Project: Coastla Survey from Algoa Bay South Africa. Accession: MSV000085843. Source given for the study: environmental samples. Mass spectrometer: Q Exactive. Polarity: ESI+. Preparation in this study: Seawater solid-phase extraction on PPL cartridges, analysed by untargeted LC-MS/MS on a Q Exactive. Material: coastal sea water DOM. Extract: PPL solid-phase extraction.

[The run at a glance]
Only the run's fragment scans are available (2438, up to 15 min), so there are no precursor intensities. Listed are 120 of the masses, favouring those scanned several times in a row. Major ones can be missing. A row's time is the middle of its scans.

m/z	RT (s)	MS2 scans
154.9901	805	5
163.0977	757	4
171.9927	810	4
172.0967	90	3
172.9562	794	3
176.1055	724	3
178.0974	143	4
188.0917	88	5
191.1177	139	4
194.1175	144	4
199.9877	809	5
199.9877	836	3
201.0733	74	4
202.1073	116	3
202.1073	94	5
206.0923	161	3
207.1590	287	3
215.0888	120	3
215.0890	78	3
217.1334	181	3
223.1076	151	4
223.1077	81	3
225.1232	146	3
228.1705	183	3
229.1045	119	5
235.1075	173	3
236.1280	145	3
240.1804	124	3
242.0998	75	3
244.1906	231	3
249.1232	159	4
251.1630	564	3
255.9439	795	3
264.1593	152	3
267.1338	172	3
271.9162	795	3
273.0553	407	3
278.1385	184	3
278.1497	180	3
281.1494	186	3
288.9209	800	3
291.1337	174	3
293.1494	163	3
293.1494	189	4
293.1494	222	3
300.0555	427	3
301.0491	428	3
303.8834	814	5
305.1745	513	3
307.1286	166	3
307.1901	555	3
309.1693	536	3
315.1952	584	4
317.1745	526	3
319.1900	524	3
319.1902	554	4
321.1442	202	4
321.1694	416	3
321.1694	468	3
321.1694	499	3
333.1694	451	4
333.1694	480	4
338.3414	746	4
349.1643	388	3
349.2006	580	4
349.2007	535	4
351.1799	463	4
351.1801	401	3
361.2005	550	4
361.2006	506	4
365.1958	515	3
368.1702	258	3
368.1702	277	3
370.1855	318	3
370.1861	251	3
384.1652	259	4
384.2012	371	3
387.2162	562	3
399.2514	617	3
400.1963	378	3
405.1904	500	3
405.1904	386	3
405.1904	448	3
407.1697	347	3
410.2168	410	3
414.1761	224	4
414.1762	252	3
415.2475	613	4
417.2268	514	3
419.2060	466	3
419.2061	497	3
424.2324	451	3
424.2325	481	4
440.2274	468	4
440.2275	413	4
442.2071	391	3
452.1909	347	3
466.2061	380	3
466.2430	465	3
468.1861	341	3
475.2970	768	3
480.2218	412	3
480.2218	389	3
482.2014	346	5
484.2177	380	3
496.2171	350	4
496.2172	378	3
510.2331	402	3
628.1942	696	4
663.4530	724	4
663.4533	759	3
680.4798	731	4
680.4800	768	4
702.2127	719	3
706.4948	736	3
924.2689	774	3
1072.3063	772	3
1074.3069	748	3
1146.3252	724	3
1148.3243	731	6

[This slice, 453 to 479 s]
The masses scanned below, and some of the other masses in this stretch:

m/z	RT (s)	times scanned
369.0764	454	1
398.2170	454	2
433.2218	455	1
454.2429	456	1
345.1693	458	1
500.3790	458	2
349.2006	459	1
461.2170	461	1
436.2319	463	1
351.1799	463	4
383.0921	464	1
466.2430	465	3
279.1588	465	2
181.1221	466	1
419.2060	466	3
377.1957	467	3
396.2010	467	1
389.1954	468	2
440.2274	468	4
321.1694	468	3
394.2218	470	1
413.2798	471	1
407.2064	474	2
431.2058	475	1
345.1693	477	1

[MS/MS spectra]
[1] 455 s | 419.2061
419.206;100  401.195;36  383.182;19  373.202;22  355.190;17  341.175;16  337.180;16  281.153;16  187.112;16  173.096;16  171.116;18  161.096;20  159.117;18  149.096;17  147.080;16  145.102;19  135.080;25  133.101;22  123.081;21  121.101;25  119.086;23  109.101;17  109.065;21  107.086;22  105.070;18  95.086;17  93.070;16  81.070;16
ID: C23H31O7+; most likely C23H30O7 as [M+H]+. No structure assigned. Confidence 0.84.
Peaks: m/z 81.070 C6H9+ | m/z 93.070 C7H9+ | m/z 95.086 C7H11+ | m/z 105.070 C8H9+ | m/z 107.086 C8H11+ | m/z 109.065 C7H9O+ | m/z 109.101 C8H13+ | m/z 119.086 C9H11+ | m/z 147.080 C10H11O+ | m/z 171.116 C13H15+ | m/z 187.112 C13H15O+ | m/z 281.153 C19H21O2+ | m/z 337.180 C22H25O3+ | m/z 341.175 C21H25O4+ loss of C2H6O3 | m/z 355.190 C22H27O4+ loss of CH2O2 + H2O | m/z 373.202 C22H29O5+ loss of CH2O2 | m/z 419.206 C23H31O7+ precursor

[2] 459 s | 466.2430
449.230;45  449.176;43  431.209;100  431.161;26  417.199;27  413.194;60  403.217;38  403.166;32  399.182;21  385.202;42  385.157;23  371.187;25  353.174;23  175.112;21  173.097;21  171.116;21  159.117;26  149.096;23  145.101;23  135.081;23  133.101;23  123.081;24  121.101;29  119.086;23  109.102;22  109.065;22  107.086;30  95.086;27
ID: C24H36NO8+; most likely C24H32O8 as [M+NH4]+. No structure assigned. Confidence 0.96.
Peaks: m/z 95.086 C7H11+ | m/z 107.086 C8H11+ | m/z 109.065 C7H9O+ | m/z 109.102 C8H13+ | m/z 119.086 C9H11+ | m/z 171.116 C13H15+ | m/z 175.112 C12H15O+ | m/z 353.174 C22H25O4+ | m/z 385.202 C23H29O5+

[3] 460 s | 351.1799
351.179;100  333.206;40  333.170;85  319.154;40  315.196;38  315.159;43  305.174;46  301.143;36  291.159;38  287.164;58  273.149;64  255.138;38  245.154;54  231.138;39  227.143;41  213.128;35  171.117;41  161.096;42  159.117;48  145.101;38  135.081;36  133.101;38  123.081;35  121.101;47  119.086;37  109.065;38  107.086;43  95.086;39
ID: C19H27O6+; most likely C19H26O6 as [M+H]+. No structure assigned. Confidence 0.89.
Peaks: m/z 95.086 C7H11+ | m/z 107.086 C8H11+ | m/z 109.065 C7H9O+ | m/z 119.086 C9H11+ | m/z 171.117 C13H15+ | m/z 213.128 C15H17O+ | m/z 227.143 C16H19O+ | m/z 231.138 C15H19O2+ | m/z 245.154 C16H21O2+ | m/z 255.138 C17H19O2+ | m/z 273.149 C17H21O3+ loss of C2H6O3 | m/z 287.164 C18H23O3+ loss of CH2O2 + H2O | m/z 291.159 C17H23O4+ loss of C2H4O2 | m/z 301.143 C18H21O4+ | m/z 305.174 C18H25O4+ loss of CH2O2 | m/z 315.159 C19H23O4+ loss of 2 H2O | m/z 319.154 C18H23O5+ loss of CH4O | m/z 333.170 C19H25O5+ loss of H2O | m/z 351.179 C19H27O6+ precursor

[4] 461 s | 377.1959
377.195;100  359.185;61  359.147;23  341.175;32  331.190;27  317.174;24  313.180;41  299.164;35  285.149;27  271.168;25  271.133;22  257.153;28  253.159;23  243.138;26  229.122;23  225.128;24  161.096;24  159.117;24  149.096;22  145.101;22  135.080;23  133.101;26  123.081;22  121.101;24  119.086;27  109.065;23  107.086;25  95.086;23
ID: Ion formula C21H29O6+; adduct and structure open. Confidence 1.00. Class: Prenol lipids.
Peaks: m/z 95.086 C7H11+ | m/z 107.086 C8H11+ | m/z 109.065 C7H9O+ | m/z 119.086 C9H11+ | m/z 225.128 C16H17O+ | m/z 229.122 C15H17O2+ | m/z 243.138 C16H19O2+ | m/z 253.159 C18H21O+ | m/z 257.153 C17H21O2+ | m/z 271.133 C17H19O3+ | m/z 285.149 C18H21O3+ loss of C3H8O3 | m/z 299.164 C19H23O3+ loss of C2H6O3 | m/z 313.180 C20H25O3+ loss of CH2O2 + H2O | m/z 317.174 C19H25O4+ loss of C2H4O2 | m/z 331.190 C20H27O4+ loss of CH2O2 | m/z 341.175 C21H25O4+ loss of 2 H2O | m/z 359.185 C21H27O5+ loss of H2O | m/z 377.195 C21H29O6+ precursor

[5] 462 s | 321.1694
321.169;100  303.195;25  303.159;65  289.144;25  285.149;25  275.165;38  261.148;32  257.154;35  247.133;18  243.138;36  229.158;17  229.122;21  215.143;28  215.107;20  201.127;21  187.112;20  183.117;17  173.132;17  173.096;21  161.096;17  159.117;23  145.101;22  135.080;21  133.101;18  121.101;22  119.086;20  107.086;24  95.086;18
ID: Ion formula C18H25O5+; adduct and structure open. Confidence 1.00.
Peaks: m/z 95.086 C7H11+ | m/z 107.086 C8H11+ | m/z 119.086 C9H11+ | m/z 173.132 C13H17+ | m/z 183.117 C14H15+ | m/z 187.112 C13H15O+ | m/z 201.127 C14H17O+ | m/z 215.107 C14H15O2+ | m/z 215.143 C15H19O+ | m/z 229.122 C15H17O2+ loss of C3H8O3 | m/z 229.158 C16H21O+ loss of C2H4O4 | m/z 243.138 C16H19O2+ loss of C2H6O3 | m/z 247.133 C15H19O3+ loss of C3H6O2 | m/z 257.154 C17H21O2+ loss of CH2O2 + H2O | m/z 261.148 C16H21O3+ loss of C2H4O2 | m/z 275.165 C17H23O3+ loss of CH2O2 | m/z 285.149 C18H21O3+ loss of 2 H2O | m/z 289.144 C17H21O4+ loss of CH4O | m/z 303.159 C18H23O4+ loss of H2O | m/z 321.169 C18H25O5+ precursor

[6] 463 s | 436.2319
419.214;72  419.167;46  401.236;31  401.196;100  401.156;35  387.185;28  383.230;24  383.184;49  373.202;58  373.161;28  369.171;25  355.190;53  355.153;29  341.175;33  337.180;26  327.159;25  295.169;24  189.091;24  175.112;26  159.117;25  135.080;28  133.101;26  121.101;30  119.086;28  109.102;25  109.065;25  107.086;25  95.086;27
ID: Elutes with scan 1, and the two masses fit one molecule, C23H30O7, as [M+H]+ there and [M+NH4]+ here. So this ion is probably C23H34NO7+.
Peaks: m/z 95.086 C7H11+ | m/z 107.086 C8H11+ | m/z 109.065 C7H9O+ | m/z 109.102 C8H13+ | m/z 119.086 C9H11+ | m/z 175.112 C12H15O+ | m/z 189.091 C12H13O2+ | m/z 295.169 C20H23O2+ | m/z 327.159 C20H23O4+ | m/z 337.180 C22H25O3+ | m/z 341.175 C21H25O4+ | m/z 355.190 C22H27O4+ | m/z 383.230 C20H33NO6+• | m/z 401.196 C23H29O6+ loss of H2O + NH3

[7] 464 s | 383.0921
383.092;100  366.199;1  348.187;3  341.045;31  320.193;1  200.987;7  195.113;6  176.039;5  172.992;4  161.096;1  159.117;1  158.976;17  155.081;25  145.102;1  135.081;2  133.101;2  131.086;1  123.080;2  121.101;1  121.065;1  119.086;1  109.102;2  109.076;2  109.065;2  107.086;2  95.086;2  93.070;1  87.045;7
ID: C18H21Cl2N2O3+; most likely C18H20Cl2N2O3 as [M+H]+. No structure assigned. Confidence 0.90.
Peaks: m/z 87.045 C4H7O2+ | m/z 93.070 C7H9+ | m/z 95.086 C7H11+ | m/z 107.086 C8H11+ | m/z 109.065 C7H9O+ | m/z 109.076 C6H9N2+ | m/z 109.102 C8H13+ | m/z 119.086 C9H11+ | m/z 121.065 C8H9O+ | m/z 131.086 C10H11+ | m/z 155.081 C7H11N2O2+ | m/z 158.976 C7H5Cl2+ | m/z 172.992 C8H7Cl2+ | m/z 176.039 C11H9Cl+• | m/z 195.113 C10H15N2O2+ | m/z 200.987 C9H7Cl2O+ | m/z 341.045 C15H15Cl2N2O3+ loss of C3H6 | m/z 383.092 C18H21Cl2N2O3+ precursor

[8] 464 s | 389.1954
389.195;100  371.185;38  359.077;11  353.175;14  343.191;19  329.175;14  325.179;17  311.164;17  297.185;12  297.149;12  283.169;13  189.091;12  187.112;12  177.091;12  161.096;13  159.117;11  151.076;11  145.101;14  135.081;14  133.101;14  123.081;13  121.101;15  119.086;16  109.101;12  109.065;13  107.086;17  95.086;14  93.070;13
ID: Ion formula C22H29O6+; adduct and structure open. Confidence 1.00.
Peaks: m/z 93.070 C7H9+ | m/z 95.086 C7H11+ | m/z 107.086 C8H11+ | m/z 109.065 C7H9O+ | m/z 109.101 C8H13+ | m/z 119.086 C9H11+ | m/z 151.076 C9H11O2+ | m/z 177.091 C11H13O2+ | m/z 187.112 C13H15O+ | m/z 189.091 C12H13O2+ | m/z 283.169 C19H23O2+ | m/z 297.149 C19H21O3+ loss of C3H8O3 | m/z 297.185 C20H25O2+ loss of C2H4O4 | m/z 311.164 C20H23O3+ loss of C2H6O3 | m/z 325.179 C21H25O3+ loss of CH2O2 + H2O | m/z 329.175 C20H25O4+ loss of C2H4O2 | m/z 343.191 C21H27O4+ loss of CH2O2 | m/z 353.175 C22H25O4+ loss of 2 H2O | m/z 371.185 C22H27O5+ loss of H2O | m/z 389.195 C22H29O6+ precursor

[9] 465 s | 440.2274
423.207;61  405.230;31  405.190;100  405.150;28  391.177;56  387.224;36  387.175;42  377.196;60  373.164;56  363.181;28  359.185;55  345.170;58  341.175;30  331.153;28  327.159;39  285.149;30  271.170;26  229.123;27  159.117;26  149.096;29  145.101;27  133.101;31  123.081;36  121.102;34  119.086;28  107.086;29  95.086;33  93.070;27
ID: C22H34NO8+; most likely C22H30O8 as [M+NH4]+. No structure assigned. Confidence 0.95.
Peaks: m/z 93.070 C7H9+ | m/z 95.086 C7H11+ | m/z 107.086 C8H11+ | m/z 119.086 C9H11+ | m/z 229.123 C15H17O2+ | m/z 271.170 C18H23O2+ | m/z 327.159 C20H23O4+ | m/z 341.175 C21H25O4+ | m/z 345.170 C20H25O5+ | m/z 359.185 C21H27O5+ | m/z 363.181 C20H27O6+ loss of C2H7NO2 | m/z 373.164 C21H25O6+ | m/z 377.196 C21H29O6+ loss of CH5NO2

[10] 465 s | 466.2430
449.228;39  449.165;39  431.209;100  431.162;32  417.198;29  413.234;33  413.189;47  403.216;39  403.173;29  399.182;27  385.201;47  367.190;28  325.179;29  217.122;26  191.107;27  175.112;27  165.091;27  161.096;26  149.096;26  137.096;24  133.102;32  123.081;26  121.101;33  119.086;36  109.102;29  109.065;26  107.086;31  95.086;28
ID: C24H36NO8+; most likely C24H32O8 as [M+NH4]+. No structure assigned. Confidence 0.93.
Peaks: m/z 95.086 C7H11+ | m/z 107.086 C8H11+ | m/z 109.065 C7H9O+ | m/z 109.102 C8H13+ | m/z 119.086 C9H11+ | m/z 137.096 C9H13O+ | m/z 165.091 C10H13O2+ | m/z 175.112 C12H15O+ | m/z 191.107 C12H15O2+ | m/z 217.122 C14H17O2+ | m/z 325.179 C21H25O3+ | m/z 367.190 C23H27O4+ | m/z 385.201 C23H29O5+

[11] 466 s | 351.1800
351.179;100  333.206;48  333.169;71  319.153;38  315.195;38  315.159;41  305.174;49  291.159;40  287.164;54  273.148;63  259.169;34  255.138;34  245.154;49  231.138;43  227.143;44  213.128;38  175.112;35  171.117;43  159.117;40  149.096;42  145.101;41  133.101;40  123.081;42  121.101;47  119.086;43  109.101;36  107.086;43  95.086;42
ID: C19H27O6+; most likely C19H26O6 as [M+H]+. No structure assigned. Confidence 0.89.
Peaks: m/z 95.086 C7H11+ | m/z 107.086 C8H11+ | m/z 109.101 C8H13+ | m/z 119.086 C9H11+ | m/z 171.117 C13H15+ | m/z 175.112 C12H15O+ | m/z 213.128 C15H17O+ | m/z 227.143 C16H19O+ | m/z 231.138 C15H19O2+ | m/z 245.154 C16H21O2+ | m/z 255.138 C17H19O2+ | m/z 259.169 C17H23O2+ loss of C2H4O4 | m/z 273.148 C17H21O3+ loss of C2H6O3 | m/z 287.164 C18H23O3+ loss of CH2O2 + H2O | m/z 291.159 C17H23O4+ loss of C2H4O2 | m/z 305.174 C18H25O4+ loss of CH2O2 | m/z 315.159 C19H23O4+ loss of 2 H2O | m/z 319.153 C18H23O5+ loss of CH4O | m/z 333.169 C19H25O5+ loss of H2O | m/z 351.179 C19H27O6+ precursor

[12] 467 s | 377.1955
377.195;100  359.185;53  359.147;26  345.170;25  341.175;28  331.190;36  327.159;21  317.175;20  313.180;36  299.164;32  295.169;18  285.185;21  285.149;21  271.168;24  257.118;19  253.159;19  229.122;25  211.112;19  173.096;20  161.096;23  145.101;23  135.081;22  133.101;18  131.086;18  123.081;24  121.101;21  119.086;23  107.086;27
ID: Ion formula C21H29O6+; adduct and structure open. Confidence 1.00.
Peaks: m/z 107.086 C8H11+ | m/z 119.086 C9H11+ | m/z 131.086 C10H11+ | m/z 211.112 C15H15O+ | m/z 229.122 C15H17O2+ | m/z 253.159 C18H21O+ | m/z 257.118 C16H17O3+ | m/z 285.149 C18H21O3+ loss of C3H8O3 | m/z 285.185 C19H25O2+ loss of C2H4O4 | m/z 295.169 C20H23O2+ | m/z 299.164 C19H23O3+ loss of C2H6O3 | m/z 313.180 C20H25O3+ loss of CH2O2 + H2O | m/z 317.175 C19H25O4+ loss of C2H4O2 | m/z 327.159 C20H23O4+ | m/z 331.190 C20H27O4+ loss of CH2O2 | m/z 341.175 C21H25O4+ loss of 2 H2O | m/z 345.170 C20H25O5+ loss of CH4O | m/z 359.185 C21H27O5+ loss of H2O | m/z 377.195 C21H29O6+ precursor

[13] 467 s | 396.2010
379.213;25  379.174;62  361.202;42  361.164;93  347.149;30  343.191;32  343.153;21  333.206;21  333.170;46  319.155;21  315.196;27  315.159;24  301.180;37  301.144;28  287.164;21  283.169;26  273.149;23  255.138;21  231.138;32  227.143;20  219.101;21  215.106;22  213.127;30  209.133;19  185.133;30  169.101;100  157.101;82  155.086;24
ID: C20H30NO7+; most likely C20H26O7 as [M+NH4]+. No structure assigned. Confidence 1.00.
Peaks: m/z 155.086 C12H11+ | m/z 157.101 C12H13+ | m/z 169.101 C13H13+ | m/z 185.133 C14H17+ | m/z 209.133 C16H17+ | m/z 213.127 C15H17O+ | m/z 215.106 C14H15O2+ | m/z 219.101 C13H15O3+ | m/z 227.143 C16H19O+ | m/z 231.138 C15H19O2+ | m/z 255.138 C17H19O2+ | m/z 273.149 C17H21O3+ | m/z 283.169 C19H23O2+ | m/z 287.164 C18H23O3+ | m/z 301.144 C18H21O4+ | m/z 301.180 C19H25O3+ loss of CH5NO4 | m/z 315.159 C19H23O4+ | m/z 319.155 C18H23O5+ loss of C2H7NO2 | m/z 333.170 C19H25O5+ loss of CH5NO2 | m/z 347.149 C19H23O6+ | m/z 361.164 C20H25O6+ loss of H2O + NH3 | m/z 379.174 C20H27O7+ loss of NH3

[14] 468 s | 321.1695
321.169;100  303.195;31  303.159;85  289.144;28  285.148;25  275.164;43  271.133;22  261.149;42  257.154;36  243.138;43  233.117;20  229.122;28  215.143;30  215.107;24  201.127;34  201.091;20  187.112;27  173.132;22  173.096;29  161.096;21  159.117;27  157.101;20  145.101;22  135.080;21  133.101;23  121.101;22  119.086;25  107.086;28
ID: C18H25O5+; most likely C18H24O5 as [M+H]+. No structure assigned. Confidence 0.87.
Peaks: m/z 107.086 C8H11+ | m/z 119.086 C9H11+ | m/z 157.101 C12H13+ | m/z 173.132 C13H17+ | m/z 187.112 C13H15O+ | m/z 201.091 C13H13O2+ | m/z 201.127 C14H17O+ | m/z 215.107 C14H15O2+ | m/z 215.143 C15H19O+ | m/z 229.122 C15H17O2+ loss of C3H8O3 | m/z 233.117 C14H17O3+ loss of C4H8O2 | m/z 243.138 C16H19O2+ loss of C2H6O3 | m/z 257.154 C17H21O2+ loss of CH2O2 + H2O | m/z 261.149 C16H21O3+ loss of C2H4O2 | m/z 271.133 C17H19O3+ | m/z 275.164 C17H23O3+ loss of CH2O2 | m/z 285.148 C18H21O3+ loss of 2 H2O | m/z 289.144 C17H21O4+ loss of CH4O | m/z 303.159 C18H23O4+ loss of H2O | m/z 321.169 C18H25O5+ precursor

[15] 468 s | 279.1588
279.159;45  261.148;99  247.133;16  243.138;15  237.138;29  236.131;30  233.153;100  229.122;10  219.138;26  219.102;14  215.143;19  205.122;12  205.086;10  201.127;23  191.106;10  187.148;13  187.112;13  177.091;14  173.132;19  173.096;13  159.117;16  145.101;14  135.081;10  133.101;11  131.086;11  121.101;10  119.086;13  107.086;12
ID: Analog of parthenolide (C=C1C(=O)OC2C1CCC(C)=CCCC1(C)OC21); mass difference +30.0106, +CH2O. Likely C16H22O4, observed as [M+H]+. The formula is firmer than the structure.
Peaks: m/z 107.086 C8H11+ | m/z 119.086 C9H11+ | m/z 131.086 C10H11+ | m/z 177.091 C11H13O2+ | m/z 187.112 C13H15O+ loss of C3H8O3 | m/z 187.148 C14H19+ loss of C2H4O4 | m/z 191.106 C12H15O2+ loss of C4H8O2 | m/z 201.127 C14H17O+ loss of C2H6O3 | m/z 205.086 C12H13O3+ loss of C4H10O | m/z 205.122 C13H17O2+ loss of C3H6O2 | m/z 215.143 C15H19O+ loss of CH2O2 + H2O | m/z 219.102 C13H15O3+ loss of C3H8O | m/z 219.138 C14H19O2+ loss of C2H4O2 | m/z 233.153 C15H21O2+ loss of CH2O2 | m/z 243.138 C16H19O2+ loss of 2 H2O | m/z 261.148 C16H21O3+ loss of H2O | m/z 279.159 C16H23O4+ precursor

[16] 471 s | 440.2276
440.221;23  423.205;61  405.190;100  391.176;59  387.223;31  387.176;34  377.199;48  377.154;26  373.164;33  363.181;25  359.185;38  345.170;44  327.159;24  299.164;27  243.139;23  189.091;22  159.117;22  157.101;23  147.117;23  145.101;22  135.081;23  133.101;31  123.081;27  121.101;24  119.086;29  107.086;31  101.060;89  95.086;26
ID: C22H34NO8+; most likely C22H30O8 as [M+NH4]+. No structure assigned. Confidence 0.95.
Peaks: m/z 95.086 C7H11+ | m/z 101.060 C5H9O2+ | m/z 107.086 C8H11+ | m/z 119.086 C9H11+ | m/z 147.117 C11H15+ | m/z 157.101 C12H13+ | m/z 189.091 C12H13O2+ | m/z 243.139 C16H19O2+ | m/z 299.164 C19H23O3+ | m/z 327.159 C20H23O4+ | m/z 345.170 C20H25O5+ | m/z 359.185 C21H27O5+ | m/z 363.181 C20H27O6+ loss of C2H7NO2 | m/z 373.164 C21H25O6+ | m/z 391.176 C21H27O7+

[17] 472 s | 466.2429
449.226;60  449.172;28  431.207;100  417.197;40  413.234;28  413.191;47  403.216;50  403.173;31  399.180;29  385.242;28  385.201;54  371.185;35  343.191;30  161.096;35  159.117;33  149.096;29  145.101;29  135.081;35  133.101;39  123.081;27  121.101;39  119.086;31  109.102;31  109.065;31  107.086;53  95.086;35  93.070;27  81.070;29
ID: C24H36NO8+; most likely C24H32O8 as [M+NH4]+. No structure assigned. Confidence 0.96.
Peaks: m/z 81.070 C6H9+ | m/z 93.070 C7H9+ | m/z 95.086 C7H11+ | m/z 107.086 C8H11+ | m/z 109.065 C7H9O+ | m/z 109.102 C8H13+ | m/z 119.086 C9H11+ | m/z 343.191 C21H27O4+ | m/z 371.185 C22H27O5+ | m/z 385.201 C23H29O5+ | m/z 399.180 C23H27O6+ | m/z 431.207 C24H31O7+ loss of H2O + NH3

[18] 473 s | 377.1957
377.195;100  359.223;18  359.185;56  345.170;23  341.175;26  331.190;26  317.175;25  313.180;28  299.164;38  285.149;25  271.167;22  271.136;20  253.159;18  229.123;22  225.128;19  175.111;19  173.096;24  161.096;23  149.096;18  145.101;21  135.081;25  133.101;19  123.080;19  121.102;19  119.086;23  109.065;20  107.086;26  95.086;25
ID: Ion formula C21H29O6+; adduct and structure open. Confidence 1.00.
Peaks: m/z 95.086 C7H11+ | m/z 107.086 C8H11+ | m/z 109.065 C7H9O+ | m/z 119.086 C9H11+ | m/z 175.111 C12H15O+ | m/z 225.128 C16H17O+ | m/z 229.123 C15H17O2+ | m/z 253.159 C18H21O+ | m/z 285.149 C18H21O3+ loss of C3H8O3 | m/z 299.164 C19H23O3+ loss of C2H6O3 | m/z 313.180 C20H25O3+ loss of CH2O2 + H2O | m/z 317.175 C19H25O4+ loss of C2H4O2 | m/z 331.190 C20H27O4+ loss of CH2O2 | m/z 341.175 C21H25O4+ loss of 2 H2O | m/z 345.170 C20H25O5+ loss of CH4O | m/z 359.185 C21H27O5+ loss of H2O | m/z 377.195 C21H29O6+ precursor

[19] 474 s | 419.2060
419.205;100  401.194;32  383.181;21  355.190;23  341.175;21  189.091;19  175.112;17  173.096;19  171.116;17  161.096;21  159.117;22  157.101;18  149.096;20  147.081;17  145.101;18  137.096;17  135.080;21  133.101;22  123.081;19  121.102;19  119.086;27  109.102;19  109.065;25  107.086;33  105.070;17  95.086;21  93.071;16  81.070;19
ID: C23H31O7+; most likely C23H30O7 as [M+H]+. No structure assigned. Confidence 0.84.
Peaks: m/z 81.070 C6H9+ | m/z 93.071 C7H9+ | m/z 95.086 C7H11+ | m/z 105.070 C8H9+ | m/z 107.086 C8H11+ | m/z 109.065 C7H9O+ | m/z 109.102 C8H13+ | m/z 119.086 C9H11+ | m/z 137.096 C9H13O+ | m/z 147.081 C10H11O+ | m/z 157.101 C12H13+ | m/z 171.116 C13H15+ | m/z 175.112 C12H15O+ | m/z 189.091 C12H13O2+ | m/z 341.175 C21H25O4+ loss of C2H6O3 | m/z 355.190 C22H27O4+ loss of CH2O2 + H2O | m/z 419.205 C23H31O7+ precursor

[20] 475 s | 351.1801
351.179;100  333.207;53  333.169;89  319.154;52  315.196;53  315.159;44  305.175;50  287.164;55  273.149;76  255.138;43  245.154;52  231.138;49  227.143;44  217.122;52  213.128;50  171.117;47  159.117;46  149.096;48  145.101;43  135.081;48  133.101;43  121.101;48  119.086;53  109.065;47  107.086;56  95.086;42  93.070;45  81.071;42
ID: C19H27O6+; most likely C19H26O6 as [M+H]+. No structure assigned. Confidence 0.89.
Peaks: m/z 81.071 C6H9+ | m/z 93.070 C7H9+ | m/z 95.086 C7H11+ | m/z 107.086 C8H11+ | m/z 109.065 C7H9O+ | m/z 119.086 C9H11+ | m/z 171.117 C13H15+ | m/z 213.128 C15H17O+ | m/z 217.122 C14H17O2+ | m/z 227.143 C16H19O+ | m/z 231.138 C15H19O2+ | m/z 245.154 C16H21O2+ | m/z 255.138 C17H19O2+ | m/z 273.149 C17H21O3+ loss of C2H6O3 | m/z 287.164 C18H23O3+ loss of CH2O2 + H2O | m/z 305.175 C18H25O4+ loss of CH2O2 | m/z 315.159 C19H23O4+ loss of 2 H2O | m/z 319.154 C18H23O5+ loss of CH4O | m/z 333.169 C19H25O5+ loss of H2O | m/z 351.179 C19H27O6+ precursor

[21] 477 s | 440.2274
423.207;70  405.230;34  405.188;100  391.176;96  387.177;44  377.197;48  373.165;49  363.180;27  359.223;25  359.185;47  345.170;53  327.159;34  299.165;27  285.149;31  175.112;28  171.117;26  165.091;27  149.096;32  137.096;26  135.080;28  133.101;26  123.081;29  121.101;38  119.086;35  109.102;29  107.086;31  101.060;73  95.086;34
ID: C22H34NO8+; most likely C22H30O8 as [M+NH4]+. No structure assigned. Confidence 0.95.
Peaks: m/z 95.086 C7H11+ | m/z 101.060 C5H9O2+ | m/z 107.086 C8H11+ | m/z 109.102 C8H13+ | m/z 119.086 C9H11+ | m/z 137.096 C9H13O+ | m/z 165.091 C10H13O2+ | m/z 171.117 C13H15+ | m/z 175.112 C12H15O+ | m/z 299.165 C19H23O3+ | m/z 327.159 C20H23O4+ | m/z 345.170 C20H25O5+ | m/z 359.185 C21H27O5+ | m/z 363.180 C20H27O6+ loss of C2H7NO2 | m/z 373.165 C21H25O6+ | m/z 377.197 C21H29O6+ loss of CH5NO2 | m/z 391.176 C21H27O7+

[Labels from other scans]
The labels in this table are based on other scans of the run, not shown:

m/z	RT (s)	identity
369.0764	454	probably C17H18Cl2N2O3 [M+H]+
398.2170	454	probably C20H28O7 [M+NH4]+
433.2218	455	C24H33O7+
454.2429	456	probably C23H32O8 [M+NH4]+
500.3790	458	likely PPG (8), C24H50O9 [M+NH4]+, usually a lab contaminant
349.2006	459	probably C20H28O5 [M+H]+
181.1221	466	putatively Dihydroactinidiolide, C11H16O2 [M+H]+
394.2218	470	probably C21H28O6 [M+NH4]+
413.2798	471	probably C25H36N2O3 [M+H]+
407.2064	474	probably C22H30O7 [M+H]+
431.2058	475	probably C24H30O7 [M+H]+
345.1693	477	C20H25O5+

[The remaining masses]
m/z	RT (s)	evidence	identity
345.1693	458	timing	probably [M+H-2H2O]+ of the molecule that gives 398.2170 (C20H28O7)
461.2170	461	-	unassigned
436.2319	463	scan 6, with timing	probably [M+NH4]+ of the molecule that gives 419.2060 (C23H30O7)
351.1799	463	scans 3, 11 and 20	probably C19H26O6 [M+H]+
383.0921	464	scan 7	probably C18H20Cl2N2O3 [M+H]+
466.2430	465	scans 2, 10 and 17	probably C24H32O8 [M+NH4]+
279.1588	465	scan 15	probably C16H22O4 [M+H]+
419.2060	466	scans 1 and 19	probably C23H30O7 [M+H]+
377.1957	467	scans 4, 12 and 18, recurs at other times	C21H29O6+ (perhaps background, or a peak's tail)
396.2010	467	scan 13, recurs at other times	probably C20H26O7 [M+NH4]+ (perhaps background, or a peak's tail)
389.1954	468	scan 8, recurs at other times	C22H29O6+ (perhaps background, or a peak's tail)
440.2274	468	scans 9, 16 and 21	probably C22H30O8 [M+NH4]+
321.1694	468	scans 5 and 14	probably C18H24O5 [M+H]+

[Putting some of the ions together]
- At 454 s, 2 masses probably come from one molecule, C20H28O7: 398.2170 [M+NH4]+ and 345.1693 [M+H-2H2O]+.
- At 466 s, 2 masses probably come from one molecule, C23H30O7: 419.2060 [M+H]+ and 436.2319 [M+NH4]+.